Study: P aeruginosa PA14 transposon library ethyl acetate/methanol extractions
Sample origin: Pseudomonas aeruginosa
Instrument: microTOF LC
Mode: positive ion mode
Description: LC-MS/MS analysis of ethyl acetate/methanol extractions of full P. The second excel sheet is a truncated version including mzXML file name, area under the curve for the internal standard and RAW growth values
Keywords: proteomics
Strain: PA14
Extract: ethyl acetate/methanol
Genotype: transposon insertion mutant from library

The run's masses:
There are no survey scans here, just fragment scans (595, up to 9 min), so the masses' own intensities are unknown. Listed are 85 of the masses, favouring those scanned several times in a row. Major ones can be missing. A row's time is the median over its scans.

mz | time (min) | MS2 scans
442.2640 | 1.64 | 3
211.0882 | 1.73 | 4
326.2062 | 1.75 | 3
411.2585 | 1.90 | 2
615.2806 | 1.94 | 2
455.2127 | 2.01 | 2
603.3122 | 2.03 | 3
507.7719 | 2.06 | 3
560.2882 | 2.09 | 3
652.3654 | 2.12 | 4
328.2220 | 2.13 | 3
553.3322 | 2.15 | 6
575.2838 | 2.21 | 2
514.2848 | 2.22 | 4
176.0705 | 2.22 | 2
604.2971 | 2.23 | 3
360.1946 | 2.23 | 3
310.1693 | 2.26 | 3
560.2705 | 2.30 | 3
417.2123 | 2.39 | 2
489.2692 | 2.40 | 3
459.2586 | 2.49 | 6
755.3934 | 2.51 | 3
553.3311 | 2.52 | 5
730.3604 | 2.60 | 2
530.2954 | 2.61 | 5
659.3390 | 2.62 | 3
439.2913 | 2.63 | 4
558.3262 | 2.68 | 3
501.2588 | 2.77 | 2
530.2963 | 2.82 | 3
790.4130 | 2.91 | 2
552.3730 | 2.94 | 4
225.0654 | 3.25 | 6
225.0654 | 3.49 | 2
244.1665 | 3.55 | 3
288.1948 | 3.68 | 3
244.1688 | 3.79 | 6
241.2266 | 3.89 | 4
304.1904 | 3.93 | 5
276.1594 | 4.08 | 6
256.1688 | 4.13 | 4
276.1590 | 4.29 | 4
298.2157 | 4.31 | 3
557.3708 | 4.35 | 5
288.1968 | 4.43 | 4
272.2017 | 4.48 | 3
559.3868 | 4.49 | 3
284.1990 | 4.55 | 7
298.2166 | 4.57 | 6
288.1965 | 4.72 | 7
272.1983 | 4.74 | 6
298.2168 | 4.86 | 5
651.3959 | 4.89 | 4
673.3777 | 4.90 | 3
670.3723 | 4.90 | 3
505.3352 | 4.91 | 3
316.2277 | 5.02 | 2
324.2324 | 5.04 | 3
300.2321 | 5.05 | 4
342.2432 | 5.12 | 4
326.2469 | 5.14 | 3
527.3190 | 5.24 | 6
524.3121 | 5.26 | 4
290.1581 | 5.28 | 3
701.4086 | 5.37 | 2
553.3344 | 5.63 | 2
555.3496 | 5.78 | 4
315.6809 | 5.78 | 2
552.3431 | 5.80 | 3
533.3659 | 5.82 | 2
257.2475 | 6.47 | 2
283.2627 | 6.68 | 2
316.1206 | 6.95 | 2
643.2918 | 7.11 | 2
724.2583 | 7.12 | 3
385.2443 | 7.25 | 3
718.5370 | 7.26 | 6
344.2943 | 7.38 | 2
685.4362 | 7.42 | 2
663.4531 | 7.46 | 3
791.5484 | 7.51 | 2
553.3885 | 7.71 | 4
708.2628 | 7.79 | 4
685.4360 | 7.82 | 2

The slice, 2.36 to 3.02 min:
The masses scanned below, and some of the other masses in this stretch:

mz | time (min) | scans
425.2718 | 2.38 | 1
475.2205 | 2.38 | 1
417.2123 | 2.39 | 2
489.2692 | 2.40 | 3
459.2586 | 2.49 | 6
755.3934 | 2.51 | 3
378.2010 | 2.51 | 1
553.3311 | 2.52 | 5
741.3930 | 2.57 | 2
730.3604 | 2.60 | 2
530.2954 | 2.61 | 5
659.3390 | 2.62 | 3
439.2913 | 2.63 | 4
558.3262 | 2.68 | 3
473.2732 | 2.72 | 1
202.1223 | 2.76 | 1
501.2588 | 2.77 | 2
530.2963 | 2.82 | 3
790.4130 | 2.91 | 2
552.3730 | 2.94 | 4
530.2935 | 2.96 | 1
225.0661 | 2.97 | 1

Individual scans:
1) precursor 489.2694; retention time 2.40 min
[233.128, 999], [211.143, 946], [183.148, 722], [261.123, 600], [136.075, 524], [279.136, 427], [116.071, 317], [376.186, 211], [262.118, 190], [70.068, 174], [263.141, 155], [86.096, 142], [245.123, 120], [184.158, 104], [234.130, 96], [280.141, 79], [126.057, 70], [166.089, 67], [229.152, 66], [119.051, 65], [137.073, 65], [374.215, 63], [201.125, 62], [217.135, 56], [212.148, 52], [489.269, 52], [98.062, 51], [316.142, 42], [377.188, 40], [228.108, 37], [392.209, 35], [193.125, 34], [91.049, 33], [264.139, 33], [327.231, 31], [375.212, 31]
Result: Tentatively CC(C)CC(N)C(=O)N1CCCC1C(=O)NC(Cc1ccc(O)cc1)C(=O)N1CCCC1C(=O)O or a related isomer (C25H36N4O6, [M+H]+). Class: Polypeptides.
Peak formulas, by exact mass: 489.269 C25H37N4O6+ (precursor); 262.118 C13H16N3O3+; 261.123 C14H17N2O3+; 245.123 C9H17N4O4+; 233.128 C13H17N2O2+; 217.135 C13H17N2O+; 211.143 C11H19N2O2+; 201.125 C9H17N2O3+; 183.148 C10H19N2O+; 136.075 C8H10NO+; 126.057 C6H8NO2+; 116.071 C5H10NO2+; 98.062 C5H8NO+; 86.096 C5H12N+
Possible structures for C25H36N4O6 [M+H]+ (probability): CC(C)CC(N)C(=O)N1CCCC1C(=O)NC(Cc1ccc(O)cc1)C(=O)N1CCCC1C(=O)O, p=0.34; CCC(C)C(N)C(=O)N1CCCC1C(=O)NC(Cc1ccc(O)cc1)C(=O)N1CCCC1C(=O)O (in silico), p=0.06; something else, p=0.60

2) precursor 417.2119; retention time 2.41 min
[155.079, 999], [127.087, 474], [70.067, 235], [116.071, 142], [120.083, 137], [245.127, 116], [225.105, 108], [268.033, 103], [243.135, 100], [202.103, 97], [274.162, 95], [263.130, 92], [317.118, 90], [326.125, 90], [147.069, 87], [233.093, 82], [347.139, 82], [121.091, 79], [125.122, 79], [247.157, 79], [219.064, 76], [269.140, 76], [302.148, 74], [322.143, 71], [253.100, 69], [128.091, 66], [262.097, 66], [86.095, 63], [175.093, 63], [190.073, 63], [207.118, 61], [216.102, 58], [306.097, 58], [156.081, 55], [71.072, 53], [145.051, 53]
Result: Ion C21H29N4O5+, likely [M+H]+ of C21H28N4O5; structure open. Class: Polypeptides. This scan alone may not settle the call.
Peak formulas, by exact mass: 347.139 C16H19N4O5+ loss of C5H10; 302.148 C16H20N3O3+; 263.130 C15H19O4+; 243.135 C11H19N2O4+; 233.093 C12H13N2O3+; 216.102 C13H14NO2+; 207.118 C16H15+; 190.073 C7H12NO5+; 127.087 C6H11N2O+; 116.071 C5H10NO2+; 86.095 C5H12N+; 70.067 C4H8N+
Possible structures for C21H28N4O5 [M+H]+ (probability): NCC(=O)N1CCCC1C(=O)NC(Cc1ccccc1)C(=O)N1CCCC1C(=O)O (in silico), p=0.12; something else, p=0.88

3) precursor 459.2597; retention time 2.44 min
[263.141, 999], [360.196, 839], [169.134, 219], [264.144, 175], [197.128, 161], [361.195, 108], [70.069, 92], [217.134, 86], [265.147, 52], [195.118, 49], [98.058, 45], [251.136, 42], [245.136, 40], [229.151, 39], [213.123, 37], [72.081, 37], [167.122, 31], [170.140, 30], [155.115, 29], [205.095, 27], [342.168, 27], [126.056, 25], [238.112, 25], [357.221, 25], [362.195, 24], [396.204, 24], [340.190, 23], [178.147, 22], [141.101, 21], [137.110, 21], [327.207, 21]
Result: Best ion formula, uncertain: C24H35N4O5+. This scan alone may not settle the call.
Peak formulas, by exact mass: 251.136 C8H19N4O5+; 217.134 C13H17N2O+; 197.128 C10H17N2O2+; 195.118 C15H15+; 169.134 C9H17N2O+
Possible structures for C24H34N4O5 [M+H]+ (probability): CC(C)C(N)C(=O)N1CCCC1C(=O)N1CCCC1C(=O)NC(Cc1ccccc1)C(=O)O (in silico), p=0.07; CC(C)C(NC(=O)C1CCCN1)C(=O)N1CCCC1C(=O)NC(Cc1ccccc1)C(=O)O (in silico), p=0.04; CC(C)C(N)C(=O)N1CCCC1C(=O)NC(Cc1ccccc1)C(=O)N1CCCC1C(=O)O (in silico), p=0.03; something else, p=0.86

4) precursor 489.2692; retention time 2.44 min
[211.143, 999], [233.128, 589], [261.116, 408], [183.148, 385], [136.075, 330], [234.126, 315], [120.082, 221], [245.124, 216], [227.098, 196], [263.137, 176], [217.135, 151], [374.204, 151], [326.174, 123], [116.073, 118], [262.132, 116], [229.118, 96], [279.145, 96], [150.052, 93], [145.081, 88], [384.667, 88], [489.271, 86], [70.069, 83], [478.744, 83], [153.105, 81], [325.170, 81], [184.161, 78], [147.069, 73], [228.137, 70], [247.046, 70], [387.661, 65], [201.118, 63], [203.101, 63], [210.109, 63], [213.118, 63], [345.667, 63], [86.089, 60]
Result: Tentatively CC(C)CC(N)C(=O)N1CCCC1C(=O)NC(Cc1ccc(O)cc1)C(=O)N1CCCC1C(=O)O or a related isomer (C25H36N4O6, [M+H]+). Class: Polypeptides. This scan alone may not settle the call.
Peak formulas, by exact mass: 489.271 C25H37N4O6+ (precursor); 374.204 C20H28N3O4+; 279.145 C13H19N4O3+; 262.132 C17H16N3+; 261.116 C16H13N4+; 247.046 C10H7N4O4+; 245.124 C9H17N4O4+; 233.128 C13H17N2O2+; 229.118 C10H17N2O4+; 227.098 C5H15N4O6+; 217.135 C13H17N2O+; 213.118 C5H17N4O5+; 211.143 C11H19N2O2+; 210.109 C6H16N3O5+; 203.101 C8H15N2O4+; 183.148 C10H19N2O+; 136.075 C8H10NO+; 120.082 C8H10N+
Possible structures for C25H36N4O6 [M+H]+ (probability): CC(C)CC(N)C(=O)N1CCCC1C(=O)NC(Cc1ccc(O)cc1)C(=O)N1CCCC1C(=O)O, p=0.30; CCC(C)C(N)C(=O)N1CCCC1C(=O)NC(Cc1ccc(O)cc1)C(=O)N1CCCC1C(=O)O (in silico), p=0.05; something else, p=0.65

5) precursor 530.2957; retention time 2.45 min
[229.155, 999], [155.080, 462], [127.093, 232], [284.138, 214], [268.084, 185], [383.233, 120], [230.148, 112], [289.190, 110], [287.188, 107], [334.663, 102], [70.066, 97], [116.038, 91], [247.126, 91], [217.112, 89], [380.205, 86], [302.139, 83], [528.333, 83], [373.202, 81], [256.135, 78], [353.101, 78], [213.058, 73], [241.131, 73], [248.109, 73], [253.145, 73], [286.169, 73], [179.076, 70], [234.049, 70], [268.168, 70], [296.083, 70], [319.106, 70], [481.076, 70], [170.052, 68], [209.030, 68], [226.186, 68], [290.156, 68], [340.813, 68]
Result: Tentatively CCC(C)C(NC(=O)C1CCCN1C(=O)CNC(=O)C1CCCN1C(=O)C(N)Cc1ccccc1)C(=O)O or a related isomer (C27H39N5O6, [M+H]+). Class: Polypeptides. This scan alone may not settle the call.
Peak formulas, by exact mass: 373.202 C22H29O5+; 319.106 C14H15N4O5+; 302.139 C17H20NO4+; 290.156 C20H20NO+; 256.135 C16H18NO2+; 248.109 C17H14NO+; 247.126 C10H19N2O5+; 230.148 C10H20N3O3+; 229.155 C11H21N2O3+; 209.030 C7H5N4O4+; 179.076 C4H11N4O4+; 70.066 C4H8N+
Possible structures for C27H39N5O6 [M+H]+ (probability): CCC(C)C(NC(=O)C1CCCN1C(=O)CNC(=O)C1CCCN1C(=O)C(N)Cc1ccccc1)C(=O)O, p=0.29; CC(C)CC(NC(=O)C1CCCN1C(=O)CNC(=O)C1CCCN1C(=O)C(N)Cc1ccccc1)C(=O)O (in silico), p=0.07; CCC(C)C(NC(=O)C1CCCN1C(=O)C(Cc1ccccc1)NC(=O)C1CCCN1C(=O)CN)C(=O)O, p=0.03; something else, p=0.61

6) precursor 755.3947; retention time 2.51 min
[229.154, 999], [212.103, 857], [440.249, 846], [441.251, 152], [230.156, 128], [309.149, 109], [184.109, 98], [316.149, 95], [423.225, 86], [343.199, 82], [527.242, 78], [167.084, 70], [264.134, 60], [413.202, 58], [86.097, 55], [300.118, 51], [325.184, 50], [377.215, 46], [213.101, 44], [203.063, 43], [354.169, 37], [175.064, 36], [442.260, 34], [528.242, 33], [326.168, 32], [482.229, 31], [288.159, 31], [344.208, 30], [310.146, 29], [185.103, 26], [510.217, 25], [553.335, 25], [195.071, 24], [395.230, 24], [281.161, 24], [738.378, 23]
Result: Ion C33H55N8O12+, likely [M+H]+ of C33H54N8O12; structure open.
Peak formulas, by exact mass: 264.134 C13H18N3O3+; 213.101 C13H13N2O+; 212.103 C9H14N3O3+; 184.109 C8H14N3O2+; 167.084 C13H11+; 86.097 C5H12N+

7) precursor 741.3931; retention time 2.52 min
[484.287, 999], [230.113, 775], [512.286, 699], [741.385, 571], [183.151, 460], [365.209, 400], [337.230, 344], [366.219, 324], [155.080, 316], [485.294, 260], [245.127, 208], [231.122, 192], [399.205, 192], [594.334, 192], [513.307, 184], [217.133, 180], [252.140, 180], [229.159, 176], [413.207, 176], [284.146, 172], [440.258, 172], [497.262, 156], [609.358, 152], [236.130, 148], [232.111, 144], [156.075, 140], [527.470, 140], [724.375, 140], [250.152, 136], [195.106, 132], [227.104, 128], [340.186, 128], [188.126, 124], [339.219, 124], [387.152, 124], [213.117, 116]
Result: Best ion formula, uncertain: C36H53N8O9+.
Peak formulas, by exact mass: 741.385 C36H53N8O9+ (precursor); 724.375 C36H50N7O9+ loss of NH3; 236.130 C13H18NO3+; 232.111 C17H14N+; 229.159 C16H21O+; 217.133 C13H17N2O+; 183.151 C10H19N2O+
Possible structures for C36H52N8O9 [M+H]+ (probability): CCC(C)C(NC(=O)C1CCCN1C(=O)CNC(=O)C1CCCN1C(=O)C(N)Cc1ccccc1)C(=O)N1CCCC1C(=O)NC(CC(N)=O)C(=O)O, p=0.32; something else, p=0.68

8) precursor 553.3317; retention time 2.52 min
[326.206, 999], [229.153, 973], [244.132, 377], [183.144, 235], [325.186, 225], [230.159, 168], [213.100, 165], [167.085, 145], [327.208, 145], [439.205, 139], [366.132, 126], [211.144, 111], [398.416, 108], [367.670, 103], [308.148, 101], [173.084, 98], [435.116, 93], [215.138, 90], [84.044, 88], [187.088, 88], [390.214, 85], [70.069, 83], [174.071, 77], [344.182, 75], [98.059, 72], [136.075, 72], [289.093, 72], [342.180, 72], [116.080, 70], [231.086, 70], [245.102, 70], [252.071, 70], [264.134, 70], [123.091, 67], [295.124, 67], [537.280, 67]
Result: Ion C26H45N6O7+, likely [M+H]+ of C26H44N6O7; structure open. This scan alone may not settle the call.
Peak formulas, by exact mass: 366.132 C16H20N3O7+; 342.180 C14H24N5O5+; 289.093 C13H13N4O4+; 264.134 C13H18N3O3+; 252.071 C9H10N5O4+; 244.132 C15H18NO2+; 229.153 C11H21N2O3+; 215.138 C10H19N2O3+; 211.144 C11H19N2O2+; 187.088 C11H11N2O+; 167.085 C13H11+; 136.075 C8H10NO+; 123.091 C7H11N2+; 98.059 C5H8NO+; 84.044 C4H6NO+
Possible structures for C26H44N6O7 [M+H]+ (probability): CCC(C)C(NC(=O)C(N)CC(N)=O)C(=O)N1CCCC1C(=O)N1CCCC1C(=O)NC(CC(C)C)C(=O)O, p=0.25; CCC(C)C(NC(=O)C1CCCN1C(=O)C1CCCN1C(=O)C(NC(=O)C(N)CC(N)=O)C(C)CC)C(=O)O (in silico), p=0.07; something else, p=0.68

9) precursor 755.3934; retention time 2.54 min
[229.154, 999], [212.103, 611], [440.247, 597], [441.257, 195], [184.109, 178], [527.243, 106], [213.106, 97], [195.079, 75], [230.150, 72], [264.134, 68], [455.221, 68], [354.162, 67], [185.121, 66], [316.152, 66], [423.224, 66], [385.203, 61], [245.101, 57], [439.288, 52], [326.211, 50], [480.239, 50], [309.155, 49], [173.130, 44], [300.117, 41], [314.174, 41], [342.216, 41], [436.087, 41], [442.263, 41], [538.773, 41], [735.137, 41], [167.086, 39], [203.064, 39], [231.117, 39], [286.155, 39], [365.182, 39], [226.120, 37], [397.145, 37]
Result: Ion C33H55N8O12+, likely [M+H]+ of C33H54N8O12; structure open.
Peak formulas, by exact mass: 436.087 C19H18NO11+; 264.134 C13H18N3O3+; 230.150 C10H20N3O3+; 212.103 C9H14N3O3+; 195.079 C14H11O+; 173.130 C8H17N2O2+

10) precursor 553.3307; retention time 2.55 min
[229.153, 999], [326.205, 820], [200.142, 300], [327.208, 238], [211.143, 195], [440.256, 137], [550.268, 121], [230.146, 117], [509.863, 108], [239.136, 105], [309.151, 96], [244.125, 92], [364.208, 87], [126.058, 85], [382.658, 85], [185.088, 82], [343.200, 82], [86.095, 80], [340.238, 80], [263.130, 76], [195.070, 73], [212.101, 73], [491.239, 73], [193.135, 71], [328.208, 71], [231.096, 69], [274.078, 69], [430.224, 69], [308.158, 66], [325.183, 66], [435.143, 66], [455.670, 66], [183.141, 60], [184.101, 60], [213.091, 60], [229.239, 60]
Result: Tentatively CCC(C)C(NC(=O)C(N)CC(N)=O)C(=O)N1CCCC1C(=O)N1CCCC1C(=O)NC(CC(C)C)C(=O)O or a related isomer (C26H44N6O7, [M+H]+). Class: Polypeptides. This scan alone may not settle the call.
Peak formulas, by exact mass: 440.256 C25H34N3O4+; 309.151 C9H21N6O6+; 274.078 C8H12N5O6+; 244.125 C5H18N5O6+; 229.239 C12H29N4+; 229.153 C11H21N2O3+; 213.091 C14H13O2+; 211.143 C11H19N2O2+; 200.142 C14H18N+; 195.070 C4H11N4O5+; 193.135 C11H17N2O+; 86.095 C5H12N+
Possible structures for C26H44N6O7 [M+H]+ (probability): CCC(C)C(NC(=O)C(N)CC(N)=O)C(=O)N1CCCC1C(=O)N1CCCC1C(=O)NC(CC(C)C)C(=O)O, p=0.28; CCC(C)C(NC(=O)C1CCCN1C(=O)C1CCCN1C(=O)C(NC(=O)C(N)CC(N)=O)C(C)CC)C(=O)O (in silico), p=0.08; something else, p=0.64

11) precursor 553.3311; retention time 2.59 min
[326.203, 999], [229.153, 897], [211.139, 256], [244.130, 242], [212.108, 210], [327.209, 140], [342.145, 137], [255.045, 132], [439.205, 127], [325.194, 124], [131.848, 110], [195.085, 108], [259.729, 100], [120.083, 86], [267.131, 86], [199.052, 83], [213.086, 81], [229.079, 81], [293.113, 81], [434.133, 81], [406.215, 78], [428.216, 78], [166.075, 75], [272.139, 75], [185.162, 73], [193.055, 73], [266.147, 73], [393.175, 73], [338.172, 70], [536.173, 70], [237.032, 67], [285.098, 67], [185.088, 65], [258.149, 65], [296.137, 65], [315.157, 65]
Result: Tentatively CCC(C)C(NC(=O)C(N)CC(N)=O)C(=O)N1CCCC1C(=O)N1CCCC1C(=O)NC(CC(C)C)C(=O)O or a related isomer (C26H44N6O7, [M+H]+). Class: Polypeptides. This scan alone may not settle the call.
Peak formulas, by exact mass: 406.215 C24H28N3O3+; 393.175 C18H25N4O6+; 338.172 C16H24N3O5+; 326.203 C11H28N5O6+; 325.194 C13H29N2O7+; 272.139 C15H18N3O2+; 258.149 C16H20NO2+; 244.130 C10H18N3O4+; 229.153 C11H21N2O3+; 212.108 C14H14NO+; 211.139 C6H19N4O4+; 193.055 C4H9N4O5+
Possible structures for C26H44N6O7 [M+H]+ (probability): CCC(C)C(NC(=O)C(N)CC(N)=O)C(=O)N1CCCC1C(=O)N1CCCC1C(=O)NC(CC(C)C)C(=O)O, p=0.28; CCC(C)C(NC(=O)C1CCCN1C(=O)C1CCCN1C(=O)C(NC(=O)C(N)CC(N)=O)C(C)CC)C(=O)O (in silico), p=0.08; something else, p=0.64

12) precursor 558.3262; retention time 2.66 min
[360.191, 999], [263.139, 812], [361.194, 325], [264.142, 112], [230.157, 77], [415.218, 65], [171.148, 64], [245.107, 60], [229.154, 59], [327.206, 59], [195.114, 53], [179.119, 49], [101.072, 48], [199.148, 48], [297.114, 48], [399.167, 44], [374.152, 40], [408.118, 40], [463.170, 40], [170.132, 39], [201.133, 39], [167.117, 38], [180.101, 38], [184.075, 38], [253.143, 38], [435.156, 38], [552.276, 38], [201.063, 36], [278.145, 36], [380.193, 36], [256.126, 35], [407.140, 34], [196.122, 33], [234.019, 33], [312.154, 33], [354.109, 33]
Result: Best ion formula, uncertain: C29H44N5O6+.
Peak formulas, by exact mass: 415.218 C23H31N2O5+; 399.167 C20H23N4O5+; 263.139 C14H19N2O3+; 245.107 C17H13N2+; 229.154 C11H21N2O3+; 199.148 C15H19+; 195.114 C10H15N2O2+; 179.119 C10H15N2O+; 171.148 C9H19N2O+; 101.072 C4H9N2O+

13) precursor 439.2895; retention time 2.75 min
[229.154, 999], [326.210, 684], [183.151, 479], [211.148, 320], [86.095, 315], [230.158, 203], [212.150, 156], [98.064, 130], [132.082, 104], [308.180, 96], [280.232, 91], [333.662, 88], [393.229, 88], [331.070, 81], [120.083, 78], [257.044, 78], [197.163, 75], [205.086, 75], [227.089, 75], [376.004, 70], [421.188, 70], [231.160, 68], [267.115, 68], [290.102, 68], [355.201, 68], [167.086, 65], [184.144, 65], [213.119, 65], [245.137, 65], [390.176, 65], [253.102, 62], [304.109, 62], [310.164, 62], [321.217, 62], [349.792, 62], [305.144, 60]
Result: Best ion formula, uncertain: C22H39N4O5+. This scan alone may not settle the call.
Peak formulas, by exact mass: 355.201 C16H27N4O5+ loss of C6H12; 310.164 C16H24NO5+; 245.137 C12H21O5+; 229.154 C11H21N2O3+; 227.089 C11H15O5+; 213.119 C5H17N4O5+; 211.148 C16H19+; 205.086 C12H13O3+; 197.163 C11H21N2O+; 184.144 C9H18N3O+; 167.086 C13H11+; 132.082 C9H10N+; 86.095 C5H12N+

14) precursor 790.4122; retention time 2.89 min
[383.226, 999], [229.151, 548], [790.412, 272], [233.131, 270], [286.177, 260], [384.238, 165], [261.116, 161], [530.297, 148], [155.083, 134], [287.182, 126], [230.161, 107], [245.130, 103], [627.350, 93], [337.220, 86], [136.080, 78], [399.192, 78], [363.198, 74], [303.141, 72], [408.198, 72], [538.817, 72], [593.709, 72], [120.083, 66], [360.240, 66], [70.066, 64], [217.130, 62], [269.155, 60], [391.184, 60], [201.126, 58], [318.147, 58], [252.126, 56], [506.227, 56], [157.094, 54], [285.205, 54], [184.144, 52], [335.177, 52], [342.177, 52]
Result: Tentatively CCC(C)C(NC(=O)C1CCCN1C(=O)CNC(=O)C1CCCN1C(=O)C(Cc1ccccc1)NC(=O)C1CCCN1C(=O)C(N)Cc1ccc(O)cc1)C(=O)O or a related isomer (C41H55N7O9, [M+H]+).
Peak formulas, by exact mass: 790.412 C41H56N7O9+ (precursor); 230.161 C9H20N5O2+; 217.130 C8H17N4O3+; 184.144 C9H18N3O+; 155.083 C7H11N2O2+; 70.066 C4H8N+

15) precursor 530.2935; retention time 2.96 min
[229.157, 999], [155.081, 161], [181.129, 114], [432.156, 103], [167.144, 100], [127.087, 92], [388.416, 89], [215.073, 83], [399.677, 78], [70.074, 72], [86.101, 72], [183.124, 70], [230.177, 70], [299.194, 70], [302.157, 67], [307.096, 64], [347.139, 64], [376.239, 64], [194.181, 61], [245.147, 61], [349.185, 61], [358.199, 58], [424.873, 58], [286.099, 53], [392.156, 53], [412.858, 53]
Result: Tentatively CCC(C)C(NC(=O)C1CCCN1C(=O)CNC(=O)C1CCCN1C(=O)C(N)Cc1ccccc1)C(=O)O or a related isomer (C27H39N5O6, [M+H]+). Class: Polypeptides. This scan alone may not settle the call.
Peak formulas, by exact mass: 392.156 C17H22N5O6+; 376.239 C24H30N3O+; 349.185 C17H25N4O4+; 347.139 C16H19N4O5+; 302.157 C14H24NO6+; 286.099 C18H12N3O+; 245.147 C11H21N2O4+; 230.177 C12H24NO3+; 229.157 C16H21O+; 183.124 C8H15N4O+; 181.129 C5H17N4O3+; 167.144 C11H19O+; 155.081 C7H11N2O2+; 127.087 C6H11N2O+
Possible structures for C27H39N5O6 [M+H]+ (probability): CCC(C)C(NC(=O)C1CCCN1C(=O)CNC(=O)C1CCCN1C(=O)C(N)Cc1ccccc1)C(=O)O, p=0.29; CC(C)CC(NC(=O)C1CCCN1C(=O)CNC(=O)C1CCCN1C(=O)C(N)Cc1ccccc1)C(=O)O (in silico), p=0.07; CCC(C)C(NC(=O)C1CCCN1C(=O)C(Cc1ccccc1)NC(=O)C1CCCN1C(=O)CN)C(=O)O, p=0.03; something else, p=0.61

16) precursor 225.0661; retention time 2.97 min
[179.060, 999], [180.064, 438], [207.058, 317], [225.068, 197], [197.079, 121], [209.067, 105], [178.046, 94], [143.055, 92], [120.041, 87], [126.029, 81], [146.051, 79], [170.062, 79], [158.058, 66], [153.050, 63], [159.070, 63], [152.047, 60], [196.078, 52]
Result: Likely phenazine-1-carboxylic acid, O=C(O)c1cccc2nc3ccccc3nc12 (C13H8N2O2, [M+H]+). Class: Diazanaphthalenes. This scan alone may not settle the call.
Peak formulas, by exact mass: 225.068 C13H9N2O2+ (precursor); 207.058 C13H7N2O+ loss of H2O; 179.060 C12H7N2+ loss of CH2O2; 158.058 C10H8NO+ loss of C3HNO
Possible structures for C13H8N2O2 [M+H]+ (probability): phenazine-1-carboxylic acid, O=C(O)c1cccc2nc3ccccc3nc12, p=0.82; something else, p=0.18

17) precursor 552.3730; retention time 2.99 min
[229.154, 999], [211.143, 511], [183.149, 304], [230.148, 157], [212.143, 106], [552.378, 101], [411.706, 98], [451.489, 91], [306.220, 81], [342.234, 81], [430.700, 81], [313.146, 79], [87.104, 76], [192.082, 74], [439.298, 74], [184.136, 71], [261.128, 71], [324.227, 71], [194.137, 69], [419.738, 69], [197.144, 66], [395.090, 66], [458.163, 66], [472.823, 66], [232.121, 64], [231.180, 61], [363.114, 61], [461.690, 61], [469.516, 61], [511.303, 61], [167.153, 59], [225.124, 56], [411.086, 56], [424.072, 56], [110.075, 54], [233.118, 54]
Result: Best ion formula, uncertain: C28H50N5O6+.
Peak formulas, by exact mass: 552.378 C28H50N5O6+ (precursor); 439.298 C27H39N2O3+; 342.234 C12H32N5O6+; 306.220 C17H28N3O2+; 261.128 C19H17O+; 233.118 C14H17O3+; 232.121 C11H14N5O+; 231.180 C10H23N4O2+; 230.148 C10H20N3O3+; 229.154 C11H21N2O3+; 225.124 C11H17N2O3+; 211.143 C11H19N2O2+; 192.082 C14H10N+; 183.149 C10H19N2O+; 167.153 C10H19N2+
Possible structures for C28H49N5O6 [M+H]+ (probability): CCC(C)C(N)C(=O)N1CCCC1C(=O)NC(C(=O)N1CCCC1C(=O)NC(C(=O)O)C(C)CC)C(C)CC (in silico), p=0.16; something else, p=0.84

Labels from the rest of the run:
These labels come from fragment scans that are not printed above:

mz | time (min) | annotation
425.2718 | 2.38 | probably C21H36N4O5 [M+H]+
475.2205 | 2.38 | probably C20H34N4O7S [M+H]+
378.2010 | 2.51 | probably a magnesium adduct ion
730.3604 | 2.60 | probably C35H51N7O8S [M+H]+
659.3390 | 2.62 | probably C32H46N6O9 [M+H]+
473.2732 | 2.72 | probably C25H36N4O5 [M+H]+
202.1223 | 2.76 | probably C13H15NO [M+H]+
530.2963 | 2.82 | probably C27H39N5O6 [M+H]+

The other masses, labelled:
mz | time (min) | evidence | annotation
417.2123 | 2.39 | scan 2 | probably C21H28N4O5 [M+H]+
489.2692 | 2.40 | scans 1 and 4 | tentatively CC(C)CC(N)C(=O)N1CCCC1C(=O)NC(Cc1ccc(O)cc1)C(=O)N1CCCC1C(=O)O or an isomer, C25H36N4O6 [M+H]+
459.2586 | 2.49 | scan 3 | tentatively C24H35N4O5+
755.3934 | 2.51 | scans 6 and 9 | probably C33H54N8O12 [M+H]+
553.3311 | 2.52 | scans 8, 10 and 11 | tentatively CCC(C)C(NC(=O)C(N)CC(N)=O)C(=O)N1CCCC1C(=O)N1CCCC1C(=O)NC(CC(C)C)C(=O)O or an isomer, C26H44N6O7 [M+H]+
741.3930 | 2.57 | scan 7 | tentatively C36H53N8O9+
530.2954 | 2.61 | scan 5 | tentatively CCC(C)C(NC(=O)C1CCCN1C(=O)CNC(=O)C1CCCN1C(=O)C(N)Cc1ccccc1)C(=O)O or an isomer, C27H39N5O6 [M+H]+
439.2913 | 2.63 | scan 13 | tentatively C22H39N4O5+
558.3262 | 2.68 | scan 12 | tentatively C29H44N5O6+
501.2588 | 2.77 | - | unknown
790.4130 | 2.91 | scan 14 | tentatively CCC(C)C(NC(=O)C1CCCN1C(=O)CNC(=O)C1CCCN1C(=O)C(Cc1ccccc1)NC(=O)C1CCCN1C(=O)C(N)Cc1ccc(O)cc1)C(=O)O or an isomer, C41H55N7O9 [M+H]+
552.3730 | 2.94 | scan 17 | tentatively C28H50N5O6+
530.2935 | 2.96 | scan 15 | tentatively CCC(C)C(NC(=O)C1CCCN1C(=O)CNC(=O)C1CCCN1C(=O)C(N)Cc1ccccc1)C(=O)O or an isomer, C27H39N5O6 [M+H]+
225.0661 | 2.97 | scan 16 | likely phenazine-1-carboxylic acid, C13H8N2O2 [M+H]+